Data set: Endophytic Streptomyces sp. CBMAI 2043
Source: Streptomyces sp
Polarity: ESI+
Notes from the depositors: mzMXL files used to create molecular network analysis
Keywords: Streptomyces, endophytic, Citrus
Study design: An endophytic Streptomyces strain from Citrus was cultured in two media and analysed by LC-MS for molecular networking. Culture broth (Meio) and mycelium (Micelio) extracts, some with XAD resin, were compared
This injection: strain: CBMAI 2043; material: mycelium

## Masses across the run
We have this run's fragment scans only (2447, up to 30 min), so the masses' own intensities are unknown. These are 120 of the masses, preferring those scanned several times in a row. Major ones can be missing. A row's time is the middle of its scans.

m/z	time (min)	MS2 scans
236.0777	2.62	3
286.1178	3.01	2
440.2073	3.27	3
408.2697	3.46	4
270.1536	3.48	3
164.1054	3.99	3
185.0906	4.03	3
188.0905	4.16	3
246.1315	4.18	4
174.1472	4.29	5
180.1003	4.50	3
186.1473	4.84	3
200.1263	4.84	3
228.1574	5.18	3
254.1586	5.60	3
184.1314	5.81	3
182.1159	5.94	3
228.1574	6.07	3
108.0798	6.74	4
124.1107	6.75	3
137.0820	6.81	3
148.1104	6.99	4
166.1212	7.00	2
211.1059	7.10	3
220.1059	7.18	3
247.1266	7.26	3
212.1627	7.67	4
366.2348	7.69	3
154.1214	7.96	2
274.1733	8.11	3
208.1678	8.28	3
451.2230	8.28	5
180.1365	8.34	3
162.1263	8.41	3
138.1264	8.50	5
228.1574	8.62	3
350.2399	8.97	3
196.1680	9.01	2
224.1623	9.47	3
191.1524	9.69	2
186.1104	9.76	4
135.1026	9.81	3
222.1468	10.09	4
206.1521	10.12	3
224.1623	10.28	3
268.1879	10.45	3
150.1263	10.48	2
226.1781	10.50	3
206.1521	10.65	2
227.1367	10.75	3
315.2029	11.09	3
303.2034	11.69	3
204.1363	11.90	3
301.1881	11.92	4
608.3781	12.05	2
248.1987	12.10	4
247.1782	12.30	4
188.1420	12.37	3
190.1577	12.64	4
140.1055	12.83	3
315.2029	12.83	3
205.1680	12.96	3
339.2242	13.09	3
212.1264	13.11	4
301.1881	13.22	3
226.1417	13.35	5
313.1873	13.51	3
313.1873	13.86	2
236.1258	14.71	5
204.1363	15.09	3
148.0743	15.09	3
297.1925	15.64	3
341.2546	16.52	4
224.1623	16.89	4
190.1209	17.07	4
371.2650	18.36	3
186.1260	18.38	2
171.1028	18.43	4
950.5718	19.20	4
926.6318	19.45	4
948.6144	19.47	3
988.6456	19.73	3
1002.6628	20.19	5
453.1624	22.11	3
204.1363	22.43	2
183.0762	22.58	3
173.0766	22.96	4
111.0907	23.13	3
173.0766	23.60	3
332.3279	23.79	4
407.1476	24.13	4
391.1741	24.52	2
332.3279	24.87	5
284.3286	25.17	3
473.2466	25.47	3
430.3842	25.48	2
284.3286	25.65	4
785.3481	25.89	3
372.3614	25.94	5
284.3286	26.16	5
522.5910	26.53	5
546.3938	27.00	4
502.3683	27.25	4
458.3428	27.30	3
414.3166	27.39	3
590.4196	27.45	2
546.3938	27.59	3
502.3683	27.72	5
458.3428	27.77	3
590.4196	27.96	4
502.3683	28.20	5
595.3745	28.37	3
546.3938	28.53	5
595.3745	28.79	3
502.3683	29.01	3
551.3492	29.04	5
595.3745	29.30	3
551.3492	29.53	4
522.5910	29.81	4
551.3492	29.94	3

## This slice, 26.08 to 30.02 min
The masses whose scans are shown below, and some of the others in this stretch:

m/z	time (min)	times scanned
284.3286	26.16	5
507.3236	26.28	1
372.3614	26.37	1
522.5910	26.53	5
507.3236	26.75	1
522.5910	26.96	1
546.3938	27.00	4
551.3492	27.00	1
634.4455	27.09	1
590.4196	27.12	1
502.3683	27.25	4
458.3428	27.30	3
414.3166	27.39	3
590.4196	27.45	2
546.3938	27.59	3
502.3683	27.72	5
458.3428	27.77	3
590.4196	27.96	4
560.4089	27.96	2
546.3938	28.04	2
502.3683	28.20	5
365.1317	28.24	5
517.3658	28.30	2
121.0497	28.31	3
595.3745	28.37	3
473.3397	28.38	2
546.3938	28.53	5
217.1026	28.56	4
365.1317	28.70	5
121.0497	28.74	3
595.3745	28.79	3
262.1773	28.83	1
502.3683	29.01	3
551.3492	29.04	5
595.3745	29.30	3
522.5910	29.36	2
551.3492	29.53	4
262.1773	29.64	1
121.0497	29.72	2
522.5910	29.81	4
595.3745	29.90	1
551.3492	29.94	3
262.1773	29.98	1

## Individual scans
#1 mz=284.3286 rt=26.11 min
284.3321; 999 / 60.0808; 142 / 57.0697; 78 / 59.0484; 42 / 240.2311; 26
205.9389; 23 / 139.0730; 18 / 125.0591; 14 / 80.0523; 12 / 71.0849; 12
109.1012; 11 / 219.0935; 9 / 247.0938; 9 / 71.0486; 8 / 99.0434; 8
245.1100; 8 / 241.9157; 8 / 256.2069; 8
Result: Composition C19H42N+; not identified further.
Fragment ions: 57.0697 = C4H9+; 60.0808 = C3H10N+; 71.0849 = C5H11+; 284.3321 = C19H42N+ (precursor)

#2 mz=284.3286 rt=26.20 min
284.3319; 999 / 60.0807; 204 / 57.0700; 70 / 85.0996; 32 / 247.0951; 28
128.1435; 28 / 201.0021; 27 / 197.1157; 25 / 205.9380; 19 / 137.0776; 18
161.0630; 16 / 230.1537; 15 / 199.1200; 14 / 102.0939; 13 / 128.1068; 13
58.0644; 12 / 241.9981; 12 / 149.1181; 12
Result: Composition C19H42N+; not identified further. Likely class: Organonitrogen compounds.
Fragment ions: 57.0700 = C4H9+; 58.0644 = C3H8N+; 60.0807 = C3H10N+; 128.1435 = C8H18N+; 284.3319 = C19H42N+ (precursor)

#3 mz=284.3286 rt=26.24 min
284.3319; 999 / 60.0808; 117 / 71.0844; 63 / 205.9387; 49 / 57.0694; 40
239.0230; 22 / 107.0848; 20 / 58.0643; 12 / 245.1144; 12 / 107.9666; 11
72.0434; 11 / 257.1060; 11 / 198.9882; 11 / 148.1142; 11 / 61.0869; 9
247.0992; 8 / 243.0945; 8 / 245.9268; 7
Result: Composition C19H42N+; not identified further. Likely class: Organonitrogen compounds.
Fragment ions: 57.0694 = C4H9+; 58.0643 = C3H8N+; 60.0808 = C3H10N+; 284.3319 = C19H42N+ (precursor)

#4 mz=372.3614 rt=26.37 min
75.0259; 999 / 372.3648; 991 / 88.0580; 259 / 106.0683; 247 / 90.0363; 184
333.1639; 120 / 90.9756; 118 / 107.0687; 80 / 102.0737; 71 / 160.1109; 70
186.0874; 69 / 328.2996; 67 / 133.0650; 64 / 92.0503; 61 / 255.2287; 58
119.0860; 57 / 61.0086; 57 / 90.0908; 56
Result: Low-mass fragments fit 119.0860 C9H11+, 92.0503 C6H6N+, 90.0908 C4H12NO+.

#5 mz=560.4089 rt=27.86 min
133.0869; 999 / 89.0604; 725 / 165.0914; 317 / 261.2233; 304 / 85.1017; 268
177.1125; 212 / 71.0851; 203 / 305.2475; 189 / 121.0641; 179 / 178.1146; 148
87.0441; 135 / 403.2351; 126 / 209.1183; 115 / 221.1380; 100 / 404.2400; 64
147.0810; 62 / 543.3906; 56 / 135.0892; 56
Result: Ion C30H58NO8+, likely [M+NH4]+ of C30H54O8; structure open.
Fragment ions: 71.0851 = C5H11+; 85.1017 = C6H13+; 87.0441 = C4H7O2+; 121.0641 = C8H9O+; 147.0810 = C10H11O+; 165.0914 = C10H13O2+; 209.1183 = C12H17O3+; 305.2475 = C20H33O2+; 543.3906 = C30H55O8+

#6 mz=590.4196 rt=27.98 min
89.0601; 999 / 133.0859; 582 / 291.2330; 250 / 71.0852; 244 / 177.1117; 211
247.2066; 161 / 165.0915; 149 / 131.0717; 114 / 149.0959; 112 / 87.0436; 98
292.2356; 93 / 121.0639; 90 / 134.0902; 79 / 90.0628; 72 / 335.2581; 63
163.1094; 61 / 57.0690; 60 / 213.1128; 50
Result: Tentatively CCCCCCCCCc1ccc(OCCOCCOCCOCCOCCOCCOCCOCCO)cc1 or a related isomer (C31H56O9, [M+NH4]+). Likely class: Phenol ethers.
Fragment ions: 57.0690 = C4H9+; 71.0852 = C5H11+; 87.0436 = C4H7O2+; 149.0959 = C10H13O+; 165.0915 = C10H13O2+; 213.1128 = C11H17O4+; 247.2066 = C17H27O+; 291.2330 = C19H31O2+
Chance of each structure for C31H56O9 [M+NH4]+: CCCCCCCCCc1ccc(OCCOCCOCCOCCOCCOCCOCCOCCO)cc1: 0.38; CCCCCCC(C)(C)c1ccc(OCCOCCOCCOCCOCCOCCOCCOCCO)cc1: 0.07; CCC(C)CCC(CC)c1ccc(OCCOCCOCCOCCOCCOCCOCCOCCO)cc1: 0.03; something else: 0.52

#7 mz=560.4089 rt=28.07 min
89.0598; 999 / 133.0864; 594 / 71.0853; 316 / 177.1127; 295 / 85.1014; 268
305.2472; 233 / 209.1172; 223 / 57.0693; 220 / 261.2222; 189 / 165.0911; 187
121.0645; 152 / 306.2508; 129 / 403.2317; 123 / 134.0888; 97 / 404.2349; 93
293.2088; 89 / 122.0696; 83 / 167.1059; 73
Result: Ion C30H58NO8+, likely [M+NH4]+ of C30H54O8; structure open.
Fragment ions: 57.0693 = C4H9+; 71.0853 = C5H11+; 85.1014 = C6H13+; 121.0645 = C8H9O+; 165.0911 = C10H13O2+; 167.1059 = C10H15O2+; 209.1172 = C12H17O3+; 261.2222 = C18H29O+; 305.2472 = C20H33O2+; 403.2317 = C20H35O8+
Chance of each structure for C30H54O8 [M+NH4]+: CCCCCCCCCCc1ccc(OCCOCCOCCOCCOCCOCCOCCO)cc1 (in silico): 0.12; something else: 0.88

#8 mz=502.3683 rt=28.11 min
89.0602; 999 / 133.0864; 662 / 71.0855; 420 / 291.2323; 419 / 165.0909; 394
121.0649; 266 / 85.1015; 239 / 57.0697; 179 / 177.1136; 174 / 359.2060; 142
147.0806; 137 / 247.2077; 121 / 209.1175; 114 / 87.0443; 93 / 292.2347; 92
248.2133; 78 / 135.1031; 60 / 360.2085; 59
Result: Tentatively CCCCCCCCCc1ccc(OCCOCCOCCOCCOCCOCCO)cc1 or a related isomer (C27H48O7, [M+NH4]+).
Fragment ions: 57.0697 = C4H9+; 71.0855 = C5H11+; 85.1015 = C6H13+; 87.0443 = C4H7O2+; 121.0649 = C8H9O+; 147.0806 = C10H11O+; 165.0909 = C10H13O2+; 209.1175 = C12H17O3+; 359.2060 = C18H31O7+
Chance of each structure for C27H48O7 [M+NH4]+: CCCCCCCCCc1ccc(OCCOCCOCCOCCOCCOCCO)cc1: 0.41; CCCCCCC(C)(C)c1ccc(OCCOCCOCCOCCOCCOCCO)cc1: 0.15; CCCCCCCCCc1ccccc1OCCOCCOCCOCCOCCOCCO: 0.05; something else: 0.39

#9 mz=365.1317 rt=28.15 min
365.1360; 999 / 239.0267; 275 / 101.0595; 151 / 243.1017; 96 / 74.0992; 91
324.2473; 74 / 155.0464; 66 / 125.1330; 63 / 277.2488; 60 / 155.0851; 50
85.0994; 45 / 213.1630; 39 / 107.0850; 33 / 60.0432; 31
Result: Tentative composition C20H22NaO5+. A better scan would help confirm this.

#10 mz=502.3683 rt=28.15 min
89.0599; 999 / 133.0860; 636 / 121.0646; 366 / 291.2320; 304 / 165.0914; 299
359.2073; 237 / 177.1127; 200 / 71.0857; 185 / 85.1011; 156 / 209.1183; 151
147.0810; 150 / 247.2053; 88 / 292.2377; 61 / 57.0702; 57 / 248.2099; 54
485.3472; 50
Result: Ion C27H52NO7+, likely [M+NH4]+ of C27H48O7; structure open.
Fragment ions: 57.0702 = C4H9+; 71.0857 = C5H11+; 85.1011 = C6H13+; 121.0646 = C8H9O+; 147.0810 = C10H11O+; 165.0914 = C10H13O2+; 209.1183 = C12H17O3+; 247.2053 = C17H27O+; 359.2073 = C18H31O7+; 485.3472 = C27H49O7+
Chance of each structure for C27H48O7 [M+NH4]+: CCCCCCC(C)(C)c1ccc(OCCOCCOCCOCCOCCOCCO)cc1: 0.21; CCCCCCCCCc1ccc(OCCOCCOCCOCCOCCOCCO)cc1: 0.14; something else: 0.65

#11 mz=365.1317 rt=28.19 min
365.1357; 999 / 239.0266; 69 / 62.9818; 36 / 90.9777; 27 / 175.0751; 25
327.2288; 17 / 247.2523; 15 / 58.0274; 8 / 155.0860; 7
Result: Tentative composition C20H22NaO5+. A better scan would help confirm this.

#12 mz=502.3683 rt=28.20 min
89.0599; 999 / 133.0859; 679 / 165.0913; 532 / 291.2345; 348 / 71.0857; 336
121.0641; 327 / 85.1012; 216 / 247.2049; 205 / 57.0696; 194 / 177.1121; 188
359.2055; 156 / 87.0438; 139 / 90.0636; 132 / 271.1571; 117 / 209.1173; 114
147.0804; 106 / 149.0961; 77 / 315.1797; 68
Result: Ion C27H52NO7+, likely [M+NH4]+ of C27H48O7; structure open.
Fragment ions: 57.0696 = C4H9+; 71.0857 = C5H11+; 85.1012 = C6H13+; 87.0438 = C4H7O2+; 121.0641 = C8H9O+; 147.0804 = C10H11O+; 149.0961 = C10H13O+; 165.0913 = C10H13O2+; 209.1173 = C12H17O3+; 247.2049 = C17H27O+; 271.1571 = C17H21NO2+•; 315.1797 = C16H27O6+; 359.2055 = C18H31O7+
Chance of each structure for C27H48O7 [M+NH4]+: CCCCCCC(C)(C)c1ccc(OCCOCCOCCOCCOCCOCCO)cc1: 0.21; CCCCCCCCCc1ccc(OCCOCCOCCOCCOCCOCCO)cc1: 0.14; something else: 0.65

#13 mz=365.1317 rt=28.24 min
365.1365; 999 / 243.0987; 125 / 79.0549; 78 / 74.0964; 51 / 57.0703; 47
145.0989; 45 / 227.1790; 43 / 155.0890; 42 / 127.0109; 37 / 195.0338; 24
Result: Tentative composition C20H22NaO5+. A better scan would help confirm this.
Fragment ions: 57.0703 = C4H9+; 79.0549 = C6H7+; 243.0987 = C13H16NaO3+; 365.1365 = C20H22NaO5+ (precursor)
Chance of each structure for C20H22O5 [M+Na]+: Di(propylene glycol) dibenzoate, CC(COCC(C)OC(=O)c1ccccc1)OC(=O)c1ccccc1: 0.27; something else: 0.73

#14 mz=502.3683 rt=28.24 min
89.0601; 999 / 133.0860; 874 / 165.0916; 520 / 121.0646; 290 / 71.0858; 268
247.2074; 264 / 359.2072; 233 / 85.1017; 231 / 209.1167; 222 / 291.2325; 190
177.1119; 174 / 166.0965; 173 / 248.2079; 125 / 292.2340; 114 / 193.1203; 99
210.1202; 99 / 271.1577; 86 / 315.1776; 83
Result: Ion C27H52NO7+, likely [M+NH4]+ of C27H48O7; structure open.
Fragment ions: 71.0858 = C5H11+; 85.1017 = C6H13+; 121.0646 = C8H9O+; 165.0916 = C10H13O2+; 209.1167 = C12H17O3+; 359.2072 = C18H31O7+
Chance of each structure for C27H48O7 [M+NH4]+: CCCCCCC(C)(C)c1ccc(OCCOCCOCCOCCOCCOCCO)cc1: 0.08; CCCCCCCCCc1ccc(OCCOCCOCCOCCOCCOCCO)cc1: 0.06; something else: 0.86

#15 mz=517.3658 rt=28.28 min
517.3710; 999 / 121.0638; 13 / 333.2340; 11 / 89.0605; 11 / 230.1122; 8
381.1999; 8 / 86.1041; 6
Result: Tentative composition C26H54NaO8+. A better scan would help confirm this.

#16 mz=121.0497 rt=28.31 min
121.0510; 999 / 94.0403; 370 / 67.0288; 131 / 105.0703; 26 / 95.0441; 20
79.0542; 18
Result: Tentatively Purine, c1ncc2nc[nH]c2n1 (C5H4N4, [M+H]+).
Fragment ions: 67.0288 = C3H3N2+; 94.0403 = C4H4N3+; 121.0510 = C5H5N4+ (precursor)
Chance of each structure for C5H4N4 [M+H]+: Purine, c1ncc2nc[nH]c2n1: 0.69; 2,4,7,8-tetrazabicyclo[4.2.1]nona-1(8),2,4,6(9)-tetraene, C1=NC=Nc2cc1[nH]n2: 0.03; something else: 0.28

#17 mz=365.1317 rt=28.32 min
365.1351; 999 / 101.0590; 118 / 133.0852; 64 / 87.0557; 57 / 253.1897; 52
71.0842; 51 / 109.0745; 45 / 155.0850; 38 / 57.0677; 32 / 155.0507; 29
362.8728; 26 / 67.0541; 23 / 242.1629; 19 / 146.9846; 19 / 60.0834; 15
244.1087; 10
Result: Tentative composition C20H22NaO5+. A better scan would help confirm this.

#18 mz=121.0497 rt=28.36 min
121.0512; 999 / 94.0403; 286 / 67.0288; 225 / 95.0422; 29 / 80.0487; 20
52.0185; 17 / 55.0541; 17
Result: Tentatively Purine, c1ncc2nc[nH]c2n1 (C5H4N4, [M+H]+).
Fragment ions: 52.0185 = C3H2N+; 67.0288 = C3H3N2+; 94.0403 = C4H4N3+; 121.0512 = C5H5N4+ (precursor)
Chance of each structure for C5H4N4 [M+H]+: Purine, c1ncc2nc[nH]c2n1: 0.69; 2,4,7,8-tetrazabicyclo[4.2.1]nona-1(8),2,4,6(9)-tetraene, C1=NC=Nc2cc1[nH]n2: 0.03; something else: 0.28

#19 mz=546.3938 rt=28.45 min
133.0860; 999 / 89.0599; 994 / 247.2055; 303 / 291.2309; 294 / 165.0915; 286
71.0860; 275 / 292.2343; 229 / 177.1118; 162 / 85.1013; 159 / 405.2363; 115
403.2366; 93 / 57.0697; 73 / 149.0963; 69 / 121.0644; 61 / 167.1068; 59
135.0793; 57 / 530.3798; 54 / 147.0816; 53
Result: Tentatively CCCCCCCCCc1ccc(OCCOCCOCCOCCOCCOCCOCCO)cc1 or a related isomer (C29H52O8, [M+NH4]+). Likely class: Benzene and substituted derivatives.
Fragment ions: 57.0697 = C4H9+; 71.0860 = C5H11+; 85.1013 = C6H13+; 121.0644 = C8H9O+; 149.0963 = C10H13O+; 165.0915 = C10H13O2+; 167.1068 = C10H15O2+; 247.2055 = C17H27O+; 291.2309 = C19H31O2+
Chance of each structure for C29H52O8 [M+NH4]+: CCCCCCCCCc1ccc(OCCOCCOCCOCCOCCOCCOCCO)cc1: 0.22; CCCCCCC(C)(C)c1ccc(OCCOCCOCCOCCOCCOCCOCCO)cc1: 0.18; something else: 0.60

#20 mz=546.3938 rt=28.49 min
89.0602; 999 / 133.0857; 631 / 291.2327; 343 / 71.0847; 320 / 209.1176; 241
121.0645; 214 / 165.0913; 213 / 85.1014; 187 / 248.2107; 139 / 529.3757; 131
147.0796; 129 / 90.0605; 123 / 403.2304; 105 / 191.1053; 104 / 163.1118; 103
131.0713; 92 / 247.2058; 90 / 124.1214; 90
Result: Tentatively CCCCCCCCCc1ccc(OCCOCCOCCOCCOCCOCCOCCO)cc1 or a related isomer (C29H52O8, [M+NH4]+).
Fragment ions: 71.0847 = C5H11+; 85.1014 = C6H13+; 121.0645 = C8H9O+; 131.0713 = C6H11O3+; 147.0796 = C10H11O+; 163.1118 = C11H15O+; 165.0913 = C10H13O2+; 209.1176 = C12H17O3+; 247.2058 = C17H27O+; 291.2327 = C19H31O2+; 529.3757 = C29H53O8+
Chance of each structure for C29H52O8 [M+NH4]+: CCCCCCCCCc1ccc(OCCOCCOCCOCCOCCOCCOCCO)cc1: 0.22; CCCCCCC(C)(C)c1ccc(OCCOCCOCCOCCOCCOCCOCCO)cc1: 0.18; something else: 0.60

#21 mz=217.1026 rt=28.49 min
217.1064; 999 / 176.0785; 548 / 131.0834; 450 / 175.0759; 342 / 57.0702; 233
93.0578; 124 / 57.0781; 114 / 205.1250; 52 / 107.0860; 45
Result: Low-mass fragments fit 107.0860 C8H11+, 57.0702 C4H9+.

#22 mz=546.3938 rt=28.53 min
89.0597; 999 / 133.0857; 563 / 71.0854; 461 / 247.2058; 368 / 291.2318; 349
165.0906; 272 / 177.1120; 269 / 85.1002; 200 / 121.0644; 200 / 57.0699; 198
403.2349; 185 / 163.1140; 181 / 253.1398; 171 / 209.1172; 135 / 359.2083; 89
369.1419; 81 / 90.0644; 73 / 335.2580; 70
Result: Tentatively CCCCCCCCCc1ccc(OCCOCCOCCOCCOCCOCCOCCO)cc1 or a related isomer (C29H52O8, [M+NH4]+).
Fragment ions: 57.0699 = C4H9+; 71.0854 = C5H11+; 121.0644 = C8H9O+; 165.0906 = C10H13O2+; 209.1172 = C12H17O3+; 247.2058 = C17H27O+; 291.2318 = C19H31O2+; 359.2083 = C18H31O7+; 403.2349 = C20H35O8+
Chance of each structure for C29H52O8 [M+NH4]+: CCCCCCCCCc1ccc(OCCOCCOCCOCCOCCOCCOCCO)cc1: 0.21; CCCCCCC(C)(C)c1ccc(OCCOCCOCCOCCOCCOCCOCCO)cc1: 0.18; something else: 0.61

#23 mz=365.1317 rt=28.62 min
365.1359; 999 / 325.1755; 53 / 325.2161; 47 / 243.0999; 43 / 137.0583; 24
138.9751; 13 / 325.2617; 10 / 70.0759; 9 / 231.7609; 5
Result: Tentative composition C20H22NaO5+. A better scan would help confirm this.

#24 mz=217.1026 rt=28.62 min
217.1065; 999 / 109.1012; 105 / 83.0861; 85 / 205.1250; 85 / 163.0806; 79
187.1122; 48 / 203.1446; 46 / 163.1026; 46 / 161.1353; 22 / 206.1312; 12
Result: Low-mass fragments fit 83.0861 C6H11+.

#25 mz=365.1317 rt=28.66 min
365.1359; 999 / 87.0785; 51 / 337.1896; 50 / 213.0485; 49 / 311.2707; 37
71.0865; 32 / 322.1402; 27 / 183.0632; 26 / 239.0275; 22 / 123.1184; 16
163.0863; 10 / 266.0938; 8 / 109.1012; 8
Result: Tentative composition C20H22NaO5+. A better scan would help confirm this.

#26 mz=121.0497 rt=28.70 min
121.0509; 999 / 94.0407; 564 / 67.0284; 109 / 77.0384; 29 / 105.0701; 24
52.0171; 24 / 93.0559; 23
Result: Tentatively Purine, c1ncc2nc[nH]c2n1 (C5H4N4, [M+H]+). A better scan would help confirm this.
Fragment ions: 67.0284 = C3H3N2+; 94.0407 = C4H4N3+; 121.0509 = C5H5N4+ (precursor)
Chance of each structure for C5H4N4 [M+H]+: Purine, c1ncc2nc[nH]c2n1: 0.66; 2,4,7,8-tetrazabicyclo[4.2.1]nona-1(8),2,4,6(9)-tetraene, C1=NC=Nc2cc1[nH]n2: 0.03; something else: 0.31

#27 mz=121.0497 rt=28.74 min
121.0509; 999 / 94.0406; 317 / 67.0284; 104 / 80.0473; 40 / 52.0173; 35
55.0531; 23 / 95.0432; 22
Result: Tentatively Purine, c1ncc2nc[nH]c2n1 (C5H4N4, [M+H]+).
Fragment ions: 52.0173 = C3H2N+; 67.0284 = C3H3N2+; 94.0406 = C4H4N3+; 121.0509 = C5H5N4+ (precursor)
Chance of each structure for C5H4N4 [M+H]+: Purine, c1ncc2nc[nH]c2n1: 0.69; 2,4,7,8-tetrazabicyclo[4.2.1]nona-1(8),2,4,6(9)-tetraene, C1=NC=Nc2cc1[nH]n2: 0.03; something else: 0.28

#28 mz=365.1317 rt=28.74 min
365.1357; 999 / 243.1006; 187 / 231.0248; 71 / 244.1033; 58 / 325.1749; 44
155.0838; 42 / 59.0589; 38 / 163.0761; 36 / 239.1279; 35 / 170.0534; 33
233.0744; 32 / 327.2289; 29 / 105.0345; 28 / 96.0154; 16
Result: Tentative composition C20H22NaO5+. A better scan would help confirm this.
Fragment ions: 105.0345 = C7H5O+; 163.0761 = C10H11O2+; 239.1279 = C13H19O4+; 243.1006 = C15H15O3+; 365.1357 = C20H22NaO5+ (precursor)

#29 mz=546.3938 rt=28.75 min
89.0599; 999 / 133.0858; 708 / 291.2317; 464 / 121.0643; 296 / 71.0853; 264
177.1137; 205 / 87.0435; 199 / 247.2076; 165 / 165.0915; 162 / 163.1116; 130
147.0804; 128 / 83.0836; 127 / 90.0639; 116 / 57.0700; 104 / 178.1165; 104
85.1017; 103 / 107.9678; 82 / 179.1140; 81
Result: Tentatively CCCCCCCCCc1ccc(OCCOCCOCCOCCOCCOCCOCCO)cc1 or a related isomer (C29H52O8, [M+NH4]+).
Fragment ions: 57.0700 = C4H9+; 71.0853 = C5H11+; 85.1017 = C6H13+; 87.0435 = C4H7O2+; 121.0643 = C8H9O+; 147.0804 = C10H11O+; 163.1116 = C11H15O+; 165.0915 = C10H13O2+; 291.2317 = C19H31O2+
Chance of each structure for C29H52O8 [M+NH4]+: CCCCCCCCCc1ccc(OCCOCCOCCOCCOCCOCCOCCO)cc1: 0.21; CCCCCCC(C)(C)c1ccc(OCCOCCOCCOCCOCCOCCOCCO)cc1: 0.18; something else: 0.61

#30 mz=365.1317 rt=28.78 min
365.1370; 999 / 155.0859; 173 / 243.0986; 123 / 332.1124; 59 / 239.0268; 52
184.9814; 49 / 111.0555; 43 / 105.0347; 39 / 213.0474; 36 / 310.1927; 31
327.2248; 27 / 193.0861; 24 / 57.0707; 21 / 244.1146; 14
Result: Tentative composition C20H22NaO5+. A better scan would help confirm this.
Fragment ions: 57.0707 = C4H9+; 155.0859 = C12H11+; 193.0861 = C11H13O3+; 243.0986 = C13H16NaO3+; 365.1370 = C20H22NaO5+ (precursor)

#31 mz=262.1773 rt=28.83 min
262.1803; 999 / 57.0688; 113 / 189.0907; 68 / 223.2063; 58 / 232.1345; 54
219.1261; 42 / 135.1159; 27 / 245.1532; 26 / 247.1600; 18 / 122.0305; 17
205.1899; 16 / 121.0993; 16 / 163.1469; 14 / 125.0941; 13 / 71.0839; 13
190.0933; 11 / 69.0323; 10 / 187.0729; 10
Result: Tentative composition C16H24NO2+.

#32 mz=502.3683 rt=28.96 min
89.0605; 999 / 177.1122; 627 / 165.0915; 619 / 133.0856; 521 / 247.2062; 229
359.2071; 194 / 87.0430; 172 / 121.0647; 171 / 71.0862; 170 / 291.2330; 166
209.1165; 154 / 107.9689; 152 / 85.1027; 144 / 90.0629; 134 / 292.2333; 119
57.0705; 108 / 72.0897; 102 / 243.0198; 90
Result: Ion C27H52NO7+, likely [M+NH4]+ of C27H48O7; structure open.
Fragment ions: 57.0705 = C4H9+; 71.0862 = C5H11+; 121.0647 = C8H9O+; 165.0915 = C10H13O2+; 209.1165 = C12H17O3+; 247.2062 = C17H27O+; 359.2071 = C18H31O7+
Chance of each structure for C27H48O7 [M+NH4]+: CCCCCCC(C)(C)c1ccc(OCCOCCOCCOCCOCCOCCO)cc1: 0.21; CCCCCCCCCc1ccc(OCCOCCOCCOCCOCCOCCO)cc1: 0.14; something else: 0.65

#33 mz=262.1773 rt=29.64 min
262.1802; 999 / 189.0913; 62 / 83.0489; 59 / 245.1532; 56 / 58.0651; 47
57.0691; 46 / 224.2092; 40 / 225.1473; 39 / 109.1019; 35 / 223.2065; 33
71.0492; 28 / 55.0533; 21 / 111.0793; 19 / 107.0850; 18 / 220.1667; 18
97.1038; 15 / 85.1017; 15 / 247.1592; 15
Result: Composition C16H24NO2+; not identified further.
Fragment ions: 55.0533 = C4H7+; 57.0691 = C4H9+; 58.0651 = C3H8N+; 71.0492 = C4H7O+; 83.0489 = C5H7O+; 85.1017 = C6H13+; 107.0850 = C8H11+; 109.1019 = C8H13+; 189.0913 = C12H13O2+; 245.1532 = C16H21O2+; 262.1802 = C16H24NO2+ (precursor)

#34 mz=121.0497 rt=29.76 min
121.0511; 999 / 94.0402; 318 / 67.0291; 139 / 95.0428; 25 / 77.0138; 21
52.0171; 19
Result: Tentatively Purine, c1ncc2nc[nH]c2n1 (C5H4N4, [M+H]+).
Fragment ions: 67.0291 = C3H3N2+; 77.0138 = C4HN2+; 94.0402 = C4H4N3+; 121.0511 = C5H5N4+ (precursor)
Chance of each structure for C5H4N4 [M+H]+: Purine, c1ncc2nc[nH]c2n1: 0.69; 2,4,7,8-tetrazabicyclo[4.2.1]nona-1(8),2,4,6(9)-tetraene, C1=NC=Nc2cc1[nH]n2: 0.03; something else: 0.28

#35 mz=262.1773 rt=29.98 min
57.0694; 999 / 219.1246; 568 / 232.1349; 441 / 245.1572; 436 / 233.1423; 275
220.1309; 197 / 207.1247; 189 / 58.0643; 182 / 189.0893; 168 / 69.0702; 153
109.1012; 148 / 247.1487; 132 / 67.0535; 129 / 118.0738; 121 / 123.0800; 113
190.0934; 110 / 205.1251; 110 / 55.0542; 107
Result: Composition C16H24NO2+; not identified further.
Fragment ions: 55.0542 = C4H7+; 57.0694 = C4H9+; 58.0643 = C3H8N+; 67.0535 = C5H7+; 69.0702 = C5H9+; 109.1012 = C8H13+; 123.0800 = C8H11O+; 207.1247 = C12H17NO2+•; 219.1246 = C13H17NO2+•; 233.1423 = C14H19NO2+•

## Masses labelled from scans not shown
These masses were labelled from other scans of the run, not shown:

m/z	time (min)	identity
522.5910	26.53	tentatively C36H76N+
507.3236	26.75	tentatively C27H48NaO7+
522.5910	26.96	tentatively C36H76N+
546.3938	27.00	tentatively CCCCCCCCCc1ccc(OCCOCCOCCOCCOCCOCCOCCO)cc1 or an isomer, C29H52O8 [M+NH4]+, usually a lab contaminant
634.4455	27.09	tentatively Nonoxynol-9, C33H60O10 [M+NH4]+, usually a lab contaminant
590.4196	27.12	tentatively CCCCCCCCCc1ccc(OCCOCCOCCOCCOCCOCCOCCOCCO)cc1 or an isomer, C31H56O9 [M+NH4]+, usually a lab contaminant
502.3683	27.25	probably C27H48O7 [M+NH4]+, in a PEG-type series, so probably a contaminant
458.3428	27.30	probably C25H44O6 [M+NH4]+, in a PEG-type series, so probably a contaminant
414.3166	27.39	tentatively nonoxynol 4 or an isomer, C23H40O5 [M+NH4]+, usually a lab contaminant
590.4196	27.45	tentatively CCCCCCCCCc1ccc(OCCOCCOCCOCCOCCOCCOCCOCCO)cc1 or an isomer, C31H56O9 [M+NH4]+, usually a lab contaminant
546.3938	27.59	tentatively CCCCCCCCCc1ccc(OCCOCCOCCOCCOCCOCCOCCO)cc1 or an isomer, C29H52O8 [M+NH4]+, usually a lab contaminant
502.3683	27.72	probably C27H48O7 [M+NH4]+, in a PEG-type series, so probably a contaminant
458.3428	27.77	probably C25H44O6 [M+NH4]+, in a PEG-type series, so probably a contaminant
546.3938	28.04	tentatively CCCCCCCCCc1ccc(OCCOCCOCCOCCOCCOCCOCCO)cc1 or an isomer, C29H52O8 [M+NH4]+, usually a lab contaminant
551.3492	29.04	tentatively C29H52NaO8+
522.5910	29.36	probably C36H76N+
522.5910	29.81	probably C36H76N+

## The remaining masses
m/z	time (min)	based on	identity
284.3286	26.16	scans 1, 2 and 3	C19H42N+
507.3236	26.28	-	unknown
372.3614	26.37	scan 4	unknown
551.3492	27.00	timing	probably [M+Na]+ of the molecule that gives 546.3938 (tentatively CCCCCCCCCc1ccc(OCCOCCOCCOCCOCCOCCOCCO)cc1 or an isomer), usually a lab contaminant
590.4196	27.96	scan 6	tentatively CCCCCCCCCc1ccc(OCCOCCOCCOCCOCCOCCOCCOCCO)cc1 or an isomer, C31H56O9 [M+NH4]+, usually a lab contaminant
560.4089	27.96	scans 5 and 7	probably C30H54O8 [M+NH4]+
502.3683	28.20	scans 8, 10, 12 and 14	tentatively CCCCCCCCCc1ccc(OCCOCCOCCOCCOCCOCCO)cc1 or an isomer, C27H48O7 [M+NH4]+, usually a lab contaminant
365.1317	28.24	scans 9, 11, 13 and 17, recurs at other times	tentatively C20H22NaO5+ (perhaps background, or a peak's tail)
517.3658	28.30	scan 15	tentatively C26H54NaO8+
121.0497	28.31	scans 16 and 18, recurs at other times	tentatively Purine, C5H4N4 [M+H]+ (perhaps background, or a peak's tail)
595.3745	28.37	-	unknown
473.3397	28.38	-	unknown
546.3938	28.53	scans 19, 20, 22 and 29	tentatively CCCCCCCCCc1ccc(OCCOCCOCCOCCOCCOCCOCCO)cc1 or an isomer, C29H52O8 [M+NH4]+, usually a lab contaminant
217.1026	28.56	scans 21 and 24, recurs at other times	unknown (perhaps background, or a peak's tail)
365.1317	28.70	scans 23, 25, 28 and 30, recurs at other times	tentatively C20H22NaO5+ (perhaps background, or a peak's tail)
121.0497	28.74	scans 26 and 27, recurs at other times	tentatively Purine, C5H4N4 [M+H]+ (perhaps background, or a peak's tail)
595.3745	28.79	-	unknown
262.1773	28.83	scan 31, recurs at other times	tentatively C16H24NO2+ (perhaps background, or a peak's tail)
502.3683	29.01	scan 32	probably C27H48O7 [M+NH4]+, in a PEG-type series, so probably a contaminant
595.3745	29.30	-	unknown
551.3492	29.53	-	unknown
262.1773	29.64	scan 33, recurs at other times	C16H24NO2+ (perhaps background, or a peak's tail)
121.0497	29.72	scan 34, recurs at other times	tentatively Purine, C5H4N4 [M+H]+ (perhaps background, or a peak's tail)
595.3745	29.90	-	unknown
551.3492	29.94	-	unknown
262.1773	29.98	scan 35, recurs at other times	C16H24NO2+ (perhaps background, or a peak's tail)

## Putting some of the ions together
- At 27.00 min, 2 masses probably come from one molecule, tentatively CCCCCCCCCc1ccc(OCCOCCOCCOCCOCCOCCOCCO)cc1 or an isomer (C29H52O8), usually a lab contaminant: 546.3938 [M+NH4]+ and 551.3492 [M+Na]+.